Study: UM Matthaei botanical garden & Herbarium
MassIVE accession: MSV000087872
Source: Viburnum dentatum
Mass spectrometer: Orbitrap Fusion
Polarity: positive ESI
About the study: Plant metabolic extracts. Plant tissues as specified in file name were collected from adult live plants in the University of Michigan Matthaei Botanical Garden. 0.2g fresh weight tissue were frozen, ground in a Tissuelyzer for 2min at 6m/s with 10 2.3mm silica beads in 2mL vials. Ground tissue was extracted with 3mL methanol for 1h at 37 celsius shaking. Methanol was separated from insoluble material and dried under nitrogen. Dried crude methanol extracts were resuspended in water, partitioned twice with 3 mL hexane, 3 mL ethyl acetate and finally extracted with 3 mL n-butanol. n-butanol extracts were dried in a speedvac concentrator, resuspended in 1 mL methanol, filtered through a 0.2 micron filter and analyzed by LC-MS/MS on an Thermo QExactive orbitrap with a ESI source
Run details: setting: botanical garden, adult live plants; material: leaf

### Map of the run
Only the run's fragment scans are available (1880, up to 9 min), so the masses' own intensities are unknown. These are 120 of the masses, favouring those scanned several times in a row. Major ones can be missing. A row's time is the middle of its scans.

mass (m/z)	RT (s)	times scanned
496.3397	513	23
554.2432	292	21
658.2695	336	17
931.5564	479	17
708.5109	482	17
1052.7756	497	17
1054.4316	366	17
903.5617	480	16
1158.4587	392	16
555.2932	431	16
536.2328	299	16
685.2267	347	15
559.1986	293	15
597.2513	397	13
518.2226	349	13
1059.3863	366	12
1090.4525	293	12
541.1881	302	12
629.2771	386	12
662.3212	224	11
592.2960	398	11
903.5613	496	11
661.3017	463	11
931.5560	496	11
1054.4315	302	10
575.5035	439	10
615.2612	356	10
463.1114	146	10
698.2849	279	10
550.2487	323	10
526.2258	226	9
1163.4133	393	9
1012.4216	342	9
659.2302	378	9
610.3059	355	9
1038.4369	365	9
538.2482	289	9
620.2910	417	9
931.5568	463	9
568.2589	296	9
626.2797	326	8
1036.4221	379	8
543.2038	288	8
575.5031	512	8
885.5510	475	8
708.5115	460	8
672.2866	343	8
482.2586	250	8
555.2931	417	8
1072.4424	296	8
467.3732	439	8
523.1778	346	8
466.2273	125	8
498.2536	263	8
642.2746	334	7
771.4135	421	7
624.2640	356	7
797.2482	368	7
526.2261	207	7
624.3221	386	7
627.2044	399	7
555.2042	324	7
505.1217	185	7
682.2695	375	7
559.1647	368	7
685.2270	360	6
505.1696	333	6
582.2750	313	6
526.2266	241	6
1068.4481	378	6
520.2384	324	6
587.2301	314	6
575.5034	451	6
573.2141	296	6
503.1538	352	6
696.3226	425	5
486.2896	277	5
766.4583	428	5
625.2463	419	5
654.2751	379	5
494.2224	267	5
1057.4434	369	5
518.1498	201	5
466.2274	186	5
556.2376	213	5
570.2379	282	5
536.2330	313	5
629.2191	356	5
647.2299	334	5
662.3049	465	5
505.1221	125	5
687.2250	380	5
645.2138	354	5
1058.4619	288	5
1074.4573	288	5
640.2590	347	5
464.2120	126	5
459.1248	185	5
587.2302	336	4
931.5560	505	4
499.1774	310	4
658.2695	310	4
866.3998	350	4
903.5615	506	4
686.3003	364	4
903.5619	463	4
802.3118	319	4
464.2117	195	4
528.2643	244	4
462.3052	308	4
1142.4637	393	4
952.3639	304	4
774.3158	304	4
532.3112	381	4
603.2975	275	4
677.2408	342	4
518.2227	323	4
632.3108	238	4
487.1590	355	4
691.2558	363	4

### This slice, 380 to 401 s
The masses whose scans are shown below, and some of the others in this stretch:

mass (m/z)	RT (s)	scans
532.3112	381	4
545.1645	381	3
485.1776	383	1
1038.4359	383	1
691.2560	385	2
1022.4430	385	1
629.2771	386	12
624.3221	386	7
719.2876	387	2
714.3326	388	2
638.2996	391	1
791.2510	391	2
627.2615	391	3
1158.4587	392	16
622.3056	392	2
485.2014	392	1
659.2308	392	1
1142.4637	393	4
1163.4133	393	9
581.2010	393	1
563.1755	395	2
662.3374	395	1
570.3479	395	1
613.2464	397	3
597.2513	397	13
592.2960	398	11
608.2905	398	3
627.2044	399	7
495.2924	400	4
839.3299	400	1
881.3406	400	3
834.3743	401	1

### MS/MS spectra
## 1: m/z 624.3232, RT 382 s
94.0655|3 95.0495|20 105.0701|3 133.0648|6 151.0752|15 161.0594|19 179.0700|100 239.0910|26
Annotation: Best ion formula, uncertain: C28H50NO14+. This ion alone may not settle the call. (p = 0.79).
Peaks: 95.0495 C6H7O+; 133.0648 C9H9O+; 151.0752 C9H11O2+; 239.0910 C12H15O5+

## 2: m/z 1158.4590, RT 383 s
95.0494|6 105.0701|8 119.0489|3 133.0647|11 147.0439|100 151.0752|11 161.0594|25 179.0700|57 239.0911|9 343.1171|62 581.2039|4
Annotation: By mass alone: 105.0701 C8H9+, 95.0494 C6H7O+.

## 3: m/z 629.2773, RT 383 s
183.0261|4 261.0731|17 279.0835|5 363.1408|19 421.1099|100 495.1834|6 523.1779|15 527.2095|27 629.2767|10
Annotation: Likely formula C28H46O14 ([M+Na]+, ion C28H46NaO14+). Much of the strong signal is not assigned to this ion.

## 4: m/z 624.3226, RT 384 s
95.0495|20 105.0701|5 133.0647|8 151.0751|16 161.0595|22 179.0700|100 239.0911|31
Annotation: Appears at about the same time as scan 3, and together they fit one molecule, C28H46O14, as [M+Na]+ there and [M+NH4]+ here. That would make the ion C28H50NO14+.
Peaks: 95.0495 C6H7O+; 105.0701 C8H9+; 133.0647 C9H9O+; 151.0751 C9H11O2+; 239.0911 C12H15O5+

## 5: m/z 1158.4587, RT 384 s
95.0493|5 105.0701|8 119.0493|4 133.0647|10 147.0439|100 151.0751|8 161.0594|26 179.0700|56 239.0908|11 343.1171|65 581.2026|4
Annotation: By mass alone: 105.0701 C8H9+, 95.0493 C6H7O+.

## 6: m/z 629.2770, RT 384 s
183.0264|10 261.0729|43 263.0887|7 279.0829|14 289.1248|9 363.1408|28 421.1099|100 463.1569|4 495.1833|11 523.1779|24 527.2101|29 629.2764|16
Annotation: Likely formula C28H46O14 ([M+Na]+, ion C28H46NaO14+).

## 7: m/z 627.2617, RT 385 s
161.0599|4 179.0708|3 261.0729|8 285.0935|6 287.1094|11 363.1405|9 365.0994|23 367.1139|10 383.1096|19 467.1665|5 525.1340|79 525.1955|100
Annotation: Likely formula C28H44O14 ([M+Na]+, ion C28H44NaO14+).

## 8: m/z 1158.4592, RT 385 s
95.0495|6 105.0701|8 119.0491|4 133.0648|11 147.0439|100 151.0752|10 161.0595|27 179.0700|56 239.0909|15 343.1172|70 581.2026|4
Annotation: By mass alone: 105.0701 C8H9+, 95.0495 C6H7O+.

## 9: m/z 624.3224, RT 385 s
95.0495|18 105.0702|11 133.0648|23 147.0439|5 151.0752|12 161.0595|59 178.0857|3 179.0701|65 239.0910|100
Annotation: Comes out with scan 3, and together they fit one molecule, C28H46O14, as [M+Na]+ there and [M+NH4]+ here. That would make the ion C28H50NO14+.
Peaks: 95.0495 C6H7O+; 105.0702 C8H9+; 133.0648 C9H9O+; 147.0439 C9H7O2+; 151.0752 C9H11O2+; 239.0910 C12H15O5+

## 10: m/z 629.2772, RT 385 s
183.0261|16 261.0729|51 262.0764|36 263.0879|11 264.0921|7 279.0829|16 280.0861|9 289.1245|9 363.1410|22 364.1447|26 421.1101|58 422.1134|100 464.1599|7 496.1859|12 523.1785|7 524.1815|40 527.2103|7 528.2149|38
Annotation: Best ion formula, uncertain: C28H46NaO14+. A better scan would help confirm this.

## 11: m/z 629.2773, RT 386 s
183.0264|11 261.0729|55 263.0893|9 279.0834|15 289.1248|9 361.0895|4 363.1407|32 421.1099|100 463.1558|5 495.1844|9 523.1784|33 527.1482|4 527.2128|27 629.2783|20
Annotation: Likely formula C28H46O14 ([M+Na]+, ion C28H46NaO14+). (p = 0.74).
Peaks: 183.0264 C6H8NaO5+; 261.0729 C12H14NaO5+; 263.0893 C12H16NaO5+; 279.0834 C12H16NaO6+; 363.1407 C17H24NaO7+; 495.1844 C22H32NaO11+; 527.2128 C25H35O12+; 629.2783 C28H46NaO14+ precursor

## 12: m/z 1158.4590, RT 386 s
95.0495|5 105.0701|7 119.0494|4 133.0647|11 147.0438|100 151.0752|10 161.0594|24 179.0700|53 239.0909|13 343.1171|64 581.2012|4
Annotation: By mass alone: 105.0701 C8H9+, 95.0495 C6H7O+.

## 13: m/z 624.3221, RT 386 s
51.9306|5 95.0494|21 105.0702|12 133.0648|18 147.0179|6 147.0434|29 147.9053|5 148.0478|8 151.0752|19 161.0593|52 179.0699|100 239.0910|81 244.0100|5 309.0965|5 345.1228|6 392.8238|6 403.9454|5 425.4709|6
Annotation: Elutes with scan 3, and together they fit one molecule, C28H46O14, as [M+Na]+ there and [M+NH4]+ here. That would make the ion C28H50NO14+.
Peaks: 95.0494 C6H7O+; 105.0702 C8H9+; 133.0648 C9H9O+; 147.0434 C9H7O2+; 151.0752 C9H11O2+; 239.0910 C12H15O5+; 244.0100 C8H6NO8+; 309.0965 C15H17O7+

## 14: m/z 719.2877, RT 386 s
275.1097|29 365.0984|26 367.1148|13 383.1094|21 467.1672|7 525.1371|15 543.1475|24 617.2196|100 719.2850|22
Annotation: Likely formula C34H48O15 ([M+Na]+, ion C34H48NaO15+). (p = 0.84).
Peaks: 275.1097 C10H20NaO7+; 367.1148 C19H20NaO6+; 383.1094 C19H20NaO7+; 467.1672 C24H28NaO8+; 543.1475 C25H28NaO12+; 617.2196 C29H38NaO13+; 719.2850 C34H48NaO15+ precursor

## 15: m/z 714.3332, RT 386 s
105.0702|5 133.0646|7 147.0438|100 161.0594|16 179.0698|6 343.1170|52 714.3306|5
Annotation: Comes out with scan 14, and the two masses fit one molecule, C34H48O15, as [M+Na]+ there and [M+NH4]+ here. The ion is then C34H52NO15+.
Peaks: 105.0702 C8H9+; 133.0646 C9H9O+; 147.0438 C9H7O2+; 343.1170 C19H19O6+; 714.3306 C34H52NO15+ precursor

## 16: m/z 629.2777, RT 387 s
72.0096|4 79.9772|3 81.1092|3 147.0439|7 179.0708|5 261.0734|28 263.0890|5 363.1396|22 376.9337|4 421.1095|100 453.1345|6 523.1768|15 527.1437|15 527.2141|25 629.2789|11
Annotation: Likely formula C28H46O14 ([M+Na]+, ion C28H46NaO14+). Much of the strong signal is not assigned to this ion.

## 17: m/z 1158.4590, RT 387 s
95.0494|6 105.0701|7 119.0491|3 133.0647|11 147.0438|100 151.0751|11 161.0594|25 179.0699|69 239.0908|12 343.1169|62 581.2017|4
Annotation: By mass alone: 105.0701 C8H9+, 95.0494 C6H7O+.

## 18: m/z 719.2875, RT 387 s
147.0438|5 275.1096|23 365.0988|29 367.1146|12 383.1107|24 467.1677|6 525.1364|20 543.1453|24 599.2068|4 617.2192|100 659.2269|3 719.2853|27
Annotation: Likely formula C34H48O15 ([M+Na]+, ion C34H48NaO15+). (p = 0.84).
Peaks: 147.0438 C9H7O2+; 275.1096 C10H20NaO7+; 365.0988 C19H18NaO6+; 367.1146 C19H20NaO6+; 383.1107 C19H20NaO7+; 467.1677 C24H28NaO8+; 617.2192 C29H38NaO13+; 719.2853 C34H48NaO15+ precursor

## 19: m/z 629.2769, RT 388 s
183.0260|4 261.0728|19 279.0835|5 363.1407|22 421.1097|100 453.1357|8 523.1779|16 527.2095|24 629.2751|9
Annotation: Likely formula C28H46O14 ([M+Na]+, ion C28H46NaO14+). Much of the strong signal is not assigned to this ion.

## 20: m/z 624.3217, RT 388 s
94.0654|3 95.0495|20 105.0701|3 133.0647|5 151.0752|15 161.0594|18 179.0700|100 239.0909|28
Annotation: Elutes with scan 3, and the two masses fit one molecule, C28H46O14, as [M+Na]+ there and [M+NH4]+ here. That would make the ion C28H50NO14+.
Peaks: 95.0495 C6H7O+; 133.0647 C9H9O+; 151.0752 C9H11O2+; 239.0909 C12H15O5+

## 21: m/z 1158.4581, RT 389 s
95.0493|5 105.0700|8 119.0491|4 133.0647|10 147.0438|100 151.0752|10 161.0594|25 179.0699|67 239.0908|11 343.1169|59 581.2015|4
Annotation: By mass alone: 105.0700 C8H9+, 95.0493 C6H7O+.

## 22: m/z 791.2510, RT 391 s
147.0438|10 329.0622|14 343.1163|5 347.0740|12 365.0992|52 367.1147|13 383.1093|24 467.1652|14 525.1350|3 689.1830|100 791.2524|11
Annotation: Likely formula C39H44O16 ([M+Na]+, ion C39H44NaO16+). (p = 0.87). Class: Prenol lipids.
Peaks: 147.0438 C9H7O2+; 343.1163 C17H20NaO6+; 347.0740 C15H16NaO8+; 365.0992 C19H18NaO6+; 367.1147 C19H20NaO6+; 383.1093 C19H20NaO7+; 689.1830 C34H34NaO14+; 791.2524 C39H44NaO16+ precursor

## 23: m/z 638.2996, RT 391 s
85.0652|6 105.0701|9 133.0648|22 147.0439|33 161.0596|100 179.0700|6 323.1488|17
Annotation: Best ion formula, uncertain: C28H48NO15+. (p = 0.90). Class: Prenol lipids.
Peaks: 85.0652 C5H9O+; 105.0701 C8H9+; 133.0648 C9H9O+; 147.0439 C9H7O2+; 323.1488 C17H23O6+
Structure candidates for C28H44O15 [M+NH4]+, most likely first: CC(=O)OCC1(O)C(OC2OC(CO)C(O)C(O)C2O)CC2C(COC(=O)CC(C)CO)=COC(OC(=O)CC(C)C)C21 (in silico) 7%; CC(=O)OC1CC2C(COC(=O)CC(C)C)=COC(OC(=O)C(OC3OC(CO)C(O)C(O)C3O)C(C)C)C2C1(O)CO (in silico) 4%; something else 89%

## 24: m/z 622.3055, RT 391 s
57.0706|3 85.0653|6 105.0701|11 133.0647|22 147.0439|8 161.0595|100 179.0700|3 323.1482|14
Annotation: Appears at about the same time as scan 7, and the two masses fit one molecule, C28H44O14, as [M+Na]+ there and [M+NH4]+ here. The ion is then C28H48NO14+.
Peaks: 85.0653 C5H9O+; 105.0701 C8H9+; 133.0647 C9H9O+; 147.0439 C9H7O2+; 323.1482 C17H23O6+

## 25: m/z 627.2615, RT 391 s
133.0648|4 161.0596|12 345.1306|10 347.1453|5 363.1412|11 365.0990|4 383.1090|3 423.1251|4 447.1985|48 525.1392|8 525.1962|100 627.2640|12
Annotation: Likely formula C28H44O14 ([M+Na]+, ion C28H44NaO14+). (p = 0.99). Class: Prenol lipids.
Peaks: 345.1306 C17H22NaO6+; 363.1412 C17H24NaO7+; 447.1985 C22H32NaO8+; 627.2640 C28H44NaO14+ precursor

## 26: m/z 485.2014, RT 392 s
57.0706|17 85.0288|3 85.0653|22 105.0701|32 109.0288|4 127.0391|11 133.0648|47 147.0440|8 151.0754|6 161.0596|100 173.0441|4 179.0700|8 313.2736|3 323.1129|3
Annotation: Best ion formula, uncertain: C23H33O11+. (p = 0.83).
Peaks: 57.0706 C4H9+; 85.0653 C5H9O+; 105.0701 C8H9+; 109.0288 C6H5O2+; 127.0391 C6H7O3+; 133.0648 C9H9O+; 147.0440 C9H7O2+; 151.0754 C9H11O2+

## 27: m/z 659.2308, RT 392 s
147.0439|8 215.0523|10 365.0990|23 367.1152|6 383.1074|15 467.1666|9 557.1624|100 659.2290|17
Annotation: Likely formula C31H40O14 ([M+Na]+, ion C31H40NaO14+). (p = 0.99).
Peaks: 147.0439 C9H7O2+; 215.0523 C7H12NaO6+; 365.0990 C19H18NaO6+; 367.1152 C19H20NaO6+; 467.1666 C24H28NaO8+; 557.1624 C26H30NaO12+; 659.2290 C31H40NaO14+ precursor

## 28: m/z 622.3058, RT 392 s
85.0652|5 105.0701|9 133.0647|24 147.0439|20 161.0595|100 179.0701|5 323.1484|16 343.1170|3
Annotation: Elutes with scan 7, and the two masses fit one molecule, C28H44O14, as [M+Na]+ there and [M+NH4]+ here. That would make the ion C28H48NO14+.
Peaks: 85.0652 C5H9O+; 105.0701 C8H9+; 133.0647 C9H9O+; 147.0439 C9H7O2+; 323.1484 C17H23O6+

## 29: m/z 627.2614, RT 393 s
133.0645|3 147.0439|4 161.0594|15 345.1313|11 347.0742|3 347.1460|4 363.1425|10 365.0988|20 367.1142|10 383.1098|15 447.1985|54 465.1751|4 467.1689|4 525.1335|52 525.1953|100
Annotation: Likely formula C28H44O14 ([M+Na]+, ion C28H44NaO14+). (p = 0.99). Class: Prenol lipids.
Peaks: 345.1313 C17H22NaO6+; 363.1425 C17H24NaO7+; 447.1985 C22H32NaO8+; 465.1751 C21H30NaO10+

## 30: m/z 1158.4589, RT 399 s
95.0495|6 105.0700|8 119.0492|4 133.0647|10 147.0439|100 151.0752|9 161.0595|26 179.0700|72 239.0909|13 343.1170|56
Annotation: By mass alone: 105.0700 C8H9+, 95.0495 C6H7O+.

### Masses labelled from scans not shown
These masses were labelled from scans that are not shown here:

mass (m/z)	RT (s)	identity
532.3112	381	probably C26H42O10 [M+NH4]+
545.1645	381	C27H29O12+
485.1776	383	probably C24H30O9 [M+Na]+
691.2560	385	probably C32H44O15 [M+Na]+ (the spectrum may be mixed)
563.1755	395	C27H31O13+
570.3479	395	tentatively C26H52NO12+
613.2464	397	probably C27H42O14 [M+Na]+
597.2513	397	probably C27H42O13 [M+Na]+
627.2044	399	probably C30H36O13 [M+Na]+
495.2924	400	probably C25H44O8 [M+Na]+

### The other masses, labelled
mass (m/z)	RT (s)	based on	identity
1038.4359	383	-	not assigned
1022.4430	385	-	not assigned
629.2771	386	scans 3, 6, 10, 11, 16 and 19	probably C28H46O14 [M+Na]+ (the spectrum may be mixed)
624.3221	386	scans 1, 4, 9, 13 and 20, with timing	probably [M+NH4]+ of the molecule that gives 629.2771 (C28H46O14)
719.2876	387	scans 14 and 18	probably C34H48O15 [M+Na]+
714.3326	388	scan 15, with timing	probably [M+NH4]+ of the molecule that gives 719.2876 (C34H48O15)
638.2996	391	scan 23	tentatively C28H48NO15+
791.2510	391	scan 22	probably C39H44O16 [M+Na]+
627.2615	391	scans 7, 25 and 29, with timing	probably [M+Na]+ of the molecule that gives 622.3056 (C28H44O14)
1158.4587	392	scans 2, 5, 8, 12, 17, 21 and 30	not assigned
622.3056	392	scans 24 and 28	probably C28H44O14 [M+NH4]+
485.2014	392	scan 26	tentatively C23H33O11+
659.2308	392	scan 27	probably C31H40O14 [M+Na]+
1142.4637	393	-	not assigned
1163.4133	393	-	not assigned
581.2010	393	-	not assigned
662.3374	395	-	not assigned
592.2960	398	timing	probably [M+NH4]+ of the molecule that gives 597.2513 (C27H42O13)
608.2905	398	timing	probably [M+NH4]+ of the molecule that gives 613.2464 (C27H42O14)
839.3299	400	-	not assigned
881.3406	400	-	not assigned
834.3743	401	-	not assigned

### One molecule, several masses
- At 386 s, 2 masses probably come from one molecule, C28H46O14: 629.2771 [M+Na]+ and 624.3221 [M+NH4]+.
- At 387 s, 2 masses probably come from one molecule, C34H48O15: 719.2876 [M+Na]+ and 714.3326 [M+NH4]+.
- At 392 s, 2 masses probably come from one molecule, C28H44O14: 622.3056 [M+NH4]+ and 627.2615 [M+Na]+.
- At 397 s, 2 masses probably come from one molecule, C27H42O14: 613.2464 [M+Na]+ and 608.2905 [M+NH4]+.
- At 397 s, 2 masses probably come from one molecule, C27H42O13: 597.2513 [M+Na]+ and 592.2960 [M+NH4]+.